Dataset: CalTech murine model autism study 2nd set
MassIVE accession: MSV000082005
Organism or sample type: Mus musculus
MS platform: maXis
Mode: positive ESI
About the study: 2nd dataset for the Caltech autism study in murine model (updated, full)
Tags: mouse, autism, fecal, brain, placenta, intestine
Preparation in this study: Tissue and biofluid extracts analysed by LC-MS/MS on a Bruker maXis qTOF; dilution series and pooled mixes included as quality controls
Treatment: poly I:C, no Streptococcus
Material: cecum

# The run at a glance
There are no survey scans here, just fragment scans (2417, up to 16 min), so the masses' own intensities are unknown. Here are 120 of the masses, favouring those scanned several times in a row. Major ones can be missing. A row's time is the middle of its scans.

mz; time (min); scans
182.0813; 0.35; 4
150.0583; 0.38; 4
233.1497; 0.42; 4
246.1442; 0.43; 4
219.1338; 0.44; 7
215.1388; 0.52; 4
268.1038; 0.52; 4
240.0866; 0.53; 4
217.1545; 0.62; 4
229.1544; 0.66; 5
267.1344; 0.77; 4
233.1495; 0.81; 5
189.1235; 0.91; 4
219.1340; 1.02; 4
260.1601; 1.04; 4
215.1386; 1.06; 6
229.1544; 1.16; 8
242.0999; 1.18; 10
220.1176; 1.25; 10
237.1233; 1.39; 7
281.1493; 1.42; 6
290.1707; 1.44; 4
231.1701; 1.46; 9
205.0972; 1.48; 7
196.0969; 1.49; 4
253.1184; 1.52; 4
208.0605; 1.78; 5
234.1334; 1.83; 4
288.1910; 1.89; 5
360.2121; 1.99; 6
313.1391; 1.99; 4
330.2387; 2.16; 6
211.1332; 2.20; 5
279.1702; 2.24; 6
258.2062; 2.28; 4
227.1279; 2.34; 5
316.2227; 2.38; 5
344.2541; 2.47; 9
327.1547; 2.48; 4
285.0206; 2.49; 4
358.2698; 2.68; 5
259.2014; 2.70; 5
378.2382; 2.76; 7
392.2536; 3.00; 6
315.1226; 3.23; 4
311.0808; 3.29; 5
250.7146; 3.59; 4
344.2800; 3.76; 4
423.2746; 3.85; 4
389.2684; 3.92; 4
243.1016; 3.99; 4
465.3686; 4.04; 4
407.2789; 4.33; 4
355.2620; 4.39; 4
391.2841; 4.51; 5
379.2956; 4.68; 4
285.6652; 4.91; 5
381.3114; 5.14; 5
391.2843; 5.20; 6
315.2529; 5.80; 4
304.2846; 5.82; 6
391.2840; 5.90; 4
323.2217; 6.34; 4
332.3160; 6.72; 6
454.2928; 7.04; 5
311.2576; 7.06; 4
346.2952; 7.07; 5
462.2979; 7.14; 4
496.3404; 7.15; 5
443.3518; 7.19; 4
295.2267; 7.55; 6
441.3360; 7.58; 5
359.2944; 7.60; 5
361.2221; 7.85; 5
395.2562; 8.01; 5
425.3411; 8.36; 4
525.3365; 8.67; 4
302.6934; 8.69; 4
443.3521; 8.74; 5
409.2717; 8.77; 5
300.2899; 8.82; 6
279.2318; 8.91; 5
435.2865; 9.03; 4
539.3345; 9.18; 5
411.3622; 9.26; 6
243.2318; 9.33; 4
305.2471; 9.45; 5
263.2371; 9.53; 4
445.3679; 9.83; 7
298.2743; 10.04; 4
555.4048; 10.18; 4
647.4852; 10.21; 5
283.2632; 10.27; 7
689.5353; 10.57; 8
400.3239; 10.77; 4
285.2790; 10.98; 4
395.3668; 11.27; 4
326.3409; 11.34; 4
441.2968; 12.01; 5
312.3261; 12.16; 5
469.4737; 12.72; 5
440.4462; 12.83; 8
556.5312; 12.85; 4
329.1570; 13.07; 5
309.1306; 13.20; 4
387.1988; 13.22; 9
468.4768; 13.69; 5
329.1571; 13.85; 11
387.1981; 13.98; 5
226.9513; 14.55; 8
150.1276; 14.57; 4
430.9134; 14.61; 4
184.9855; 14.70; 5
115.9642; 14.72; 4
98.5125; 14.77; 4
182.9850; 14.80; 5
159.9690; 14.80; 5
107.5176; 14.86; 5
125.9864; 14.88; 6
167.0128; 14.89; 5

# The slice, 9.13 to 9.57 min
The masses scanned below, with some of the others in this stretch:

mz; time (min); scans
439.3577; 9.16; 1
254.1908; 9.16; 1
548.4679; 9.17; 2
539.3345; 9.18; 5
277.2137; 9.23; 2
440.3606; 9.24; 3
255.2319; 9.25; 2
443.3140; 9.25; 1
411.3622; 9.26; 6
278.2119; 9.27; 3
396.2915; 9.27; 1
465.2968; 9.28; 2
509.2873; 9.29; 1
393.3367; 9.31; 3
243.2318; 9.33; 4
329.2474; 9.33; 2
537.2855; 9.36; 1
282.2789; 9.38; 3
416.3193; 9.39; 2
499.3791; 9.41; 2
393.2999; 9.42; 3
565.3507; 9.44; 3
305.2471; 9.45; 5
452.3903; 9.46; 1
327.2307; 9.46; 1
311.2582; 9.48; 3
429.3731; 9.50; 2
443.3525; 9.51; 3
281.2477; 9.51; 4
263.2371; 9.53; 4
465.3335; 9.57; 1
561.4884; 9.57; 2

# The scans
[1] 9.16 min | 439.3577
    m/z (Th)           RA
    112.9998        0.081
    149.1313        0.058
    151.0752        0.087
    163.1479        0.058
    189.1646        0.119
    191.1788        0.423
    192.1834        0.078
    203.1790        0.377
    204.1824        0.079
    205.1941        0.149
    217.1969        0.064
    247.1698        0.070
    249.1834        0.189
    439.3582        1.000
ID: Ion formula C30H47O2+; adduct and structure open. (p = 1.00). Class: Prenol lipids.
Peak assignments:
439.3582 = C30H47O2+ (precursor)
247.1698 = C16H23O2+
205.1941 = C15H25+
203.1790 = C15H23+
191.1788 = C14H23+
189.1646 = C14H21+
163.1479 = C12H19+
151.0752 = C9H11O2+

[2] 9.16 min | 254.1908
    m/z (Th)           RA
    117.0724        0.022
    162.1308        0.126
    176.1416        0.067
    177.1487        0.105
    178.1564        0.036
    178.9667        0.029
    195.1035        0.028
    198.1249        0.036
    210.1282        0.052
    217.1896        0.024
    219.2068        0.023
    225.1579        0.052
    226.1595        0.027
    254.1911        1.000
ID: Losses from the precursor: C2H4 to 226.1595.

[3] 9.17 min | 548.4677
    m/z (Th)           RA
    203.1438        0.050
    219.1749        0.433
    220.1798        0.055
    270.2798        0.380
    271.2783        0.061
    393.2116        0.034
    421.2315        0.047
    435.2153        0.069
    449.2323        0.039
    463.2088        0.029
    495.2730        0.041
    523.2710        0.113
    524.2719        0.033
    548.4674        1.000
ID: Candidate ion formulas, none certain: C34H62NO4+, score 0.12.

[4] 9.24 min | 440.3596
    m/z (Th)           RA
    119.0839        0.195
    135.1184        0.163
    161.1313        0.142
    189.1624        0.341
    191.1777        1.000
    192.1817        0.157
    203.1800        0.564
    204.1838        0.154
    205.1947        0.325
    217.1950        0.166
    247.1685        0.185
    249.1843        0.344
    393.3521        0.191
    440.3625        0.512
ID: Best ion formula, uncertain: C30H47O2+. What was isolated is the M+1 isotope of that ion.

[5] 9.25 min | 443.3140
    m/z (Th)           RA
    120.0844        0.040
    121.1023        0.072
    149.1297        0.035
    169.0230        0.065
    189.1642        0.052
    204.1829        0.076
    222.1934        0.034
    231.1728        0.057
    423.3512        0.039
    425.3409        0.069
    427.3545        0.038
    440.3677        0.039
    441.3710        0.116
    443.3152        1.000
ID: Unknown.

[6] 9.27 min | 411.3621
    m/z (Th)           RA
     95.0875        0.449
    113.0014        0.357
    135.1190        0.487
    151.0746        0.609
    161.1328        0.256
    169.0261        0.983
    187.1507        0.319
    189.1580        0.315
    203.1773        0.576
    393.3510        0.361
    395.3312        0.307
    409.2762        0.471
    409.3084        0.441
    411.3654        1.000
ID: Losses from the precursor: H2O to 393.3510. Low-mass fragments fit 161.1328 C12H17+.

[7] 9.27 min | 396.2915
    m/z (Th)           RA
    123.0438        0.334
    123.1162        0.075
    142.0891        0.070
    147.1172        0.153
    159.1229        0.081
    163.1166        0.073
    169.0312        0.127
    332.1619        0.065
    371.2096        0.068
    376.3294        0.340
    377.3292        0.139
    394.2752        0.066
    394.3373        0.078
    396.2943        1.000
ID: Low-mass fragments fit 147.1172 C11H15+, 123.1162 C9H15+, 123.0438 C7H7O2+.

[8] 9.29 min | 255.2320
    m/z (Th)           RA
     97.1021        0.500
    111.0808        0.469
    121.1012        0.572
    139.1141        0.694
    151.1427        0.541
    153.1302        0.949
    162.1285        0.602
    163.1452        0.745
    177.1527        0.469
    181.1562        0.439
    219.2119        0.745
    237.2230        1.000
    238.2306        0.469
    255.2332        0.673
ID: Ion formula C16H31O2+; adduct and structure open.

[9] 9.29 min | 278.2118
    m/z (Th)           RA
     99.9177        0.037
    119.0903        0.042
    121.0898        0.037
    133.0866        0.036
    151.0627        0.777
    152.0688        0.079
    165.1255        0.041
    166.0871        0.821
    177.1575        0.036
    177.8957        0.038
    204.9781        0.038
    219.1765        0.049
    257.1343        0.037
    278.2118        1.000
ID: [M+H]+ of C17H27NO2; a weak lead is 2-Ethylhexyl 4-(dimethylamino)benzoate, CCCCC(CC)COC(=O)c1ccc(N(C)C)cc1 or something close to it. (p = 0.51). Class: Benzene and substituted derivatives. A better scan would help confirm this.
Peak assignments:
278.2118 = C17H28NO2+ (precursor)
166.0871 = C9H12NO2+
151.0627 = C8H9NO2+•
Possible structures for C17H27NO2 [M+H]+ (probability):
2-Ethylhexyl 4-(dimethylamino)benzoate, CCCCC(CC)COC(=O)c1ccc(N(C)C)cc1 (0.35)
Terbucarb, CNC(=O)Oc1c(C(C)(C)C)cc(C)cc1C(C)(C)C (0.11)
none of these (0.54)

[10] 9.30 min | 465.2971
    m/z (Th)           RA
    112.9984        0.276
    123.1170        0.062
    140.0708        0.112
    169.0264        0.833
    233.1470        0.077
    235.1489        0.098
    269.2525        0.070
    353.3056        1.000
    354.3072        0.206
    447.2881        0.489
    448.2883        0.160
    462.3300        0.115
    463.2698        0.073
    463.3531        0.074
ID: Low-mass fragments fit 140.0708 C7H10NO2+, 123.1170 C9H15+.

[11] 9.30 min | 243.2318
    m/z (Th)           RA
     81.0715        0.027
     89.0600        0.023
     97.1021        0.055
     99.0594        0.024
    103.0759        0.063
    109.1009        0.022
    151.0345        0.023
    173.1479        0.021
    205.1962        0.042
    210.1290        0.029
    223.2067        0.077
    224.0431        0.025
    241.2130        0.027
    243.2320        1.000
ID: Ion C15H31O2+, likely [M+H]+ of C15H30O2; structure open.

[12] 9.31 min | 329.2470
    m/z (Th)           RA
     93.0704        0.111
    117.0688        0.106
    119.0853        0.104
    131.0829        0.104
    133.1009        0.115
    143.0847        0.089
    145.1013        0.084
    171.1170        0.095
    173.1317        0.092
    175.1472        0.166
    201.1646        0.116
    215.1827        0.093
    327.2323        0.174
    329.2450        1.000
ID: Low-mass fragments fit 171.1170 C13H15+, 145.1013 C11H13+, 133.1009 C10H13+, 119.0853 C9H11+, 93.0704 C7H9+.

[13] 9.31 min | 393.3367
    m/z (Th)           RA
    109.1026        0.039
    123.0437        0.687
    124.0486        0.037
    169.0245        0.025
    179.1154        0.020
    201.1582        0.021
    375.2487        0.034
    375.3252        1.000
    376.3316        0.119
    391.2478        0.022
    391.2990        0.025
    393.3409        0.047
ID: Ion C25H45O3+, likely [M+H]+ of C25H44O3; structure open. (p = 0.91).
Peak assignments:
393.3409 = C25H45O3+ (precursor)
375.3252 = C25H43O2+ (loss of H2O)
123.0437 = C7H7O2+

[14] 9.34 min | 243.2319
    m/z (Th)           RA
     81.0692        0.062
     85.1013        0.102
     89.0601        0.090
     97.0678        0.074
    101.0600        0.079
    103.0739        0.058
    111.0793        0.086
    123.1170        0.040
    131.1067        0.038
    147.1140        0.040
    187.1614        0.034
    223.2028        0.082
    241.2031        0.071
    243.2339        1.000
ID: Low-mass fragments fit 131.1067 C7H15O2+, 101.0600 C5H9O2+, 89.0601 C4H9O2+, 85.1013 C6H13+.

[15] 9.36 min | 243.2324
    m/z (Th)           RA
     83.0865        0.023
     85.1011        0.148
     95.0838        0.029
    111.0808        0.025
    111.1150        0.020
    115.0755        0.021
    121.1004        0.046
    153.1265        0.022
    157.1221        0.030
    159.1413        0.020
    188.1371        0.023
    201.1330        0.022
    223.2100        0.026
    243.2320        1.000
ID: Best ion formula, uncertain: C15H31O2+.

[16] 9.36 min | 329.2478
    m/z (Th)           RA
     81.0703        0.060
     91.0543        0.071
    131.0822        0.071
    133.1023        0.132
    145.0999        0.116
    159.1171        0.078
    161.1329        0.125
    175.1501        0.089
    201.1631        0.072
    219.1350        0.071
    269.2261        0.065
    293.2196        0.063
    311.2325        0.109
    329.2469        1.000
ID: Ion formula C22H33O2+; adduct and structure open.

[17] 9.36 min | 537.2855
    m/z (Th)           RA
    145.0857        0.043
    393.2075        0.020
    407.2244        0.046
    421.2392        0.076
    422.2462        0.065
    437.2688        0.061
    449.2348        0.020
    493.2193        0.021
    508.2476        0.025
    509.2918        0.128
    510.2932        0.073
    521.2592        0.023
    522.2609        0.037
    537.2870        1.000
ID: Ion C33H37N4O3+, likely [M+H]+ of C33H36N4O3; structure open. (p = 0.79).
Peak assignments:
537.2870 = C33H37N4O3+ (precursor)
522.2609 = C32H34N4O3+•
509.2918 = C32H37N4O2+ (loss of CO)
508.2476 = C31H32N4O3+•
437.2688 = C29H33N4+
422.2462 = C28H30N4+•
421.2392 = C28H29N4+
393.2075 = C26H25N4+
145.0857 = C7H13O3+

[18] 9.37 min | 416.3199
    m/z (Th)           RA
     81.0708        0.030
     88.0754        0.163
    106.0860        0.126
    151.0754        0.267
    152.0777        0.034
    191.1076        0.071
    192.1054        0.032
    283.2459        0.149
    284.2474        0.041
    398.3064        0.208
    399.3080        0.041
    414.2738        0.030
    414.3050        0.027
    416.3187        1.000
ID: Low-mass fragments fit 106.0860 C4H12NO2+, 88.0754 C4H10NO+.

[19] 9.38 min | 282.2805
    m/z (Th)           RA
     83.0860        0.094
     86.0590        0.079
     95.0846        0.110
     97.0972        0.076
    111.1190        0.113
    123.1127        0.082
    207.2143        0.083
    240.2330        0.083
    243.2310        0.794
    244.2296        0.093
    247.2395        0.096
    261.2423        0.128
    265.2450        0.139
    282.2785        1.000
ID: Losses from the precursor: C3H6 to 240.2330. Low-mass fragments fit 83.0860 C6H11+.

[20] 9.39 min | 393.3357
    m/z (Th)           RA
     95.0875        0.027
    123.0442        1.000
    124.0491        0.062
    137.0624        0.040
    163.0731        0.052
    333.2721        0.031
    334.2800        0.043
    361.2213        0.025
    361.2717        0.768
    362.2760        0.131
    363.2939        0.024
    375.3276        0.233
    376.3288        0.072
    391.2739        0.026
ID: Ion formula C25H45O3+; adduct and structure open. A better scan would help confirm this.

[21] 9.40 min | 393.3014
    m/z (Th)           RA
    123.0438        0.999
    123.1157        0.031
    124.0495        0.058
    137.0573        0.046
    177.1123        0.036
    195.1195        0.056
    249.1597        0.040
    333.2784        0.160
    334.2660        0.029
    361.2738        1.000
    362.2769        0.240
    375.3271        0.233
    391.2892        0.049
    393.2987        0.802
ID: Ion C24H41O4+, likely [M+H]+ of C24H40O4; structure open. A better scan would help confirm this. (p = 0.73).
Peak assignments:
393.2987 = C24H41O4+ (precursor)
361.2738 = C23H37O3+ (loss of CH4O)
333.2784 = C22H37O2+ (loss of C2H4O2)
123.0438 = C7H7O2+

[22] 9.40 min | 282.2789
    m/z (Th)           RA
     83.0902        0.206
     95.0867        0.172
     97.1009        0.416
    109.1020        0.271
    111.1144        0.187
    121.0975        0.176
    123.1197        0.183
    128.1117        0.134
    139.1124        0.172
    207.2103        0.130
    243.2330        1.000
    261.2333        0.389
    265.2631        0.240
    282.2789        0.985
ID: Best ion formula, uncertain: C18H36NO+. Some main peaks are unassigned, so the spectrum may be mixed.

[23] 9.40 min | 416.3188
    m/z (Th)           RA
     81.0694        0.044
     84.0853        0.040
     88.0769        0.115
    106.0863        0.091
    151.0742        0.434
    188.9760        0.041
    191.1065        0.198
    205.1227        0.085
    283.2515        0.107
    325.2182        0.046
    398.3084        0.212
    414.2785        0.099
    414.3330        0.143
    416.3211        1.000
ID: Losses from the precursor: H2O to 398.3084. Low-mass fragments fit 106.0863 C4H12NO2+, 81.0694 C6H9+.

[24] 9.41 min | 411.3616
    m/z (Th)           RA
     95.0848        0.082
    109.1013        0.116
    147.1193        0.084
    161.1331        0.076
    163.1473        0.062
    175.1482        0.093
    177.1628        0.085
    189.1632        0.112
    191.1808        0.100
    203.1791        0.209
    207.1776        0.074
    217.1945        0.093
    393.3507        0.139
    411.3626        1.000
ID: Ion C29H47O+, likely [M+H]+ of C29H46O; structure open. (p = 0.84). Class: Prenol lipids.
Peak assignments:
411.3626 = C29H47O+ (precursor)
393.3507 = C29H45+ (loss of H2O)
217.1945 = C16H25+
203.1791 = C15H23+
189.1632 = C14H21+
175.1482 = C13H19+
163.1473 = C12H19+
161.1331 = C12H17+
109.1013 = C8H13+
95.0848 = C7H11+
Possible structures for C29H46O [M+H]+ (probability):
CC1(C)CCC2CCC3(C)C(=CCC4C5(C)CCC(=O)C(C)(C)C5CCC43C)C2C1 (0.29)
CC1CCC2(C)CCC3(C)C(=CCC4C5(C)CCC(=O)C(C)C5CCC43C)C2C1C (0.03)
none of these (0.68)

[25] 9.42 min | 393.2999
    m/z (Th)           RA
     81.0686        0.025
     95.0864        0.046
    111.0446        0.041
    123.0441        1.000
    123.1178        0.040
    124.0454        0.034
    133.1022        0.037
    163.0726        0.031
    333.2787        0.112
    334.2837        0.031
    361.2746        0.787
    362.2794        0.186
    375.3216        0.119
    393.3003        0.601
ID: Ion C24H41O4+, likely [M+H]+ of C24H40O4; structure open. A better scan would help confirm this. (p = 0.77).
Peak assignments:
393.3003 = C24H41O4+ (precursor)
361.2746 = C23H37O3+ (loss of CH4O)
333.2787 = C22H37O2+ (loss of C2H4O2)
123.0441 = C7H7O2+
111.0446 = C6H7O2+
95.0864 = C7H11+

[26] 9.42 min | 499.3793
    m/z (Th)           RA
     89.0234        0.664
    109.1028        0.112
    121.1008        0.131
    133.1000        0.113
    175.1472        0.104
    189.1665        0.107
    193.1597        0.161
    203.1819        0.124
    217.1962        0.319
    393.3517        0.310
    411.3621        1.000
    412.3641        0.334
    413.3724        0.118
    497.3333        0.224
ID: Best ion formula, uncertain: C32H51O4+. A better scan would help confirm this. (p = 0.79).
Peak assignments:
411.3621 = C29H47O+ (loss of C3H4O3)
393.3517 = C29H45+
175.1472 = C13H19+
121.1008 = C9H13+
89.0234 = C3H5O3+

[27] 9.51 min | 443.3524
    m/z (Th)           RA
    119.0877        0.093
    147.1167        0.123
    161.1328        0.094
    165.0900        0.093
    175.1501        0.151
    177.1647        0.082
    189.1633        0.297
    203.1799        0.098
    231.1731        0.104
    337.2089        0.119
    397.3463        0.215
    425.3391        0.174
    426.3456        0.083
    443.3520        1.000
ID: Ion formula C29H47O3+; adduct and structure open. A better scan would help confirm this.

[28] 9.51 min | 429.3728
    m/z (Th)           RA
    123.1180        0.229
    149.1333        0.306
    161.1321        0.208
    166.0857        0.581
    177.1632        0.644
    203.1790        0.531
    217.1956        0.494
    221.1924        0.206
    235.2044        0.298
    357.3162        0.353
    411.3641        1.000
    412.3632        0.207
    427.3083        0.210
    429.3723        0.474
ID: Low-mass fragments fit 161.1321 C12H17+.

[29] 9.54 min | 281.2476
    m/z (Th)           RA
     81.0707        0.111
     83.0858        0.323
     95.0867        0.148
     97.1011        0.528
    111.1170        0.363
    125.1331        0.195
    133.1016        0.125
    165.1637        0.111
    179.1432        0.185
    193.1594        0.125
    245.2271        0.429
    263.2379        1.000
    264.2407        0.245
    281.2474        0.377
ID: Ion formula C18H33O2+; adduct and structure open. (p = 1.00). Class: Fatty Acyls.
Peak assignments:
281.2474 = C18H33O2+ (precursor)
263.2379 = C18H31O+ (loss of H2O)
245.2271 = C18H29+ (loss of 2 H2O)
193.1594 = C13H21O+ (loss of C5H12O)
179.1432 = C12H19O+
165.1637 = C12H21+
133.1016 = C10H13+
125.1331 = C9H17+
111.1170 = C8H15+
97.1011 = C7H13+
83.0858 = C6H11+
81.0707 = C6H9+

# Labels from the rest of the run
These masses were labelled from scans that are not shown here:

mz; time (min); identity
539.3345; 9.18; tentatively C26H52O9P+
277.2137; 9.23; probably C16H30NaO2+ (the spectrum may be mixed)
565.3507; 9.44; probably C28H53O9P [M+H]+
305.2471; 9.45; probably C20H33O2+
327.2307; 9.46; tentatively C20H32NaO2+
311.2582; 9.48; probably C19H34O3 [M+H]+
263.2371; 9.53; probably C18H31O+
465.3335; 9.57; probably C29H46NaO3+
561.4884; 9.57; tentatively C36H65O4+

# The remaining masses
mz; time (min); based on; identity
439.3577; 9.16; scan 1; C30H47O2+
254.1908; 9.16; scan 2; unassigned
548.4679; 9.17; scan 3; unassigned
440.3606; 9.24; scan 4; perhaps an isotope peak of C30H47O2+
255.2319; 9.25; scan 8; probably C16H31O2+
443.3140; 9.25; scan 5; unassigned
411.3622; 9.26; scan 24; probably C29H46O [M+H]+
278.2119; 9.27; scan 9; tentatively 2-Ethylhexyl 4-(dimethylamino)benzoate or an isomer, C17H27NO2 [M+H]+
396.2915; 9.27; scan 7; unassigned
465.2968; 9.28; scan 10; unassigned
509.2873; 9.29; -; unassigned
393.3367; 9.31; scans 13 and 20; probably C25H44O3 [M+H]+
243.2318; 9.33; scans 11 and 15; probably C15H30O2 [M+H]+
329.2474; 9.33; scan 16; probably C22H33O2+
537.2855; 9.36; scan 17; probably C33H36N4O3 [M+H]+
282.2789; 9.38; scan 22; tentatively C18H36NO+ (the spectrum may be mixed)
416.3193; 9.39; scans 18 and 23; unassigned
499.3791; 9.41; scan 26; tentatively C32H51O4+
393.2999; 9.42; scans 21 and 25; probably C24H40O4 [M+H]+
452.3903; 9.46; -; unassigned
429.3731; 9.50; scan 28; unassigned
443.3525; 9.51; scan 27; probably C29H47O3+
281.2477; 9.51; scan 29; C18H33O2+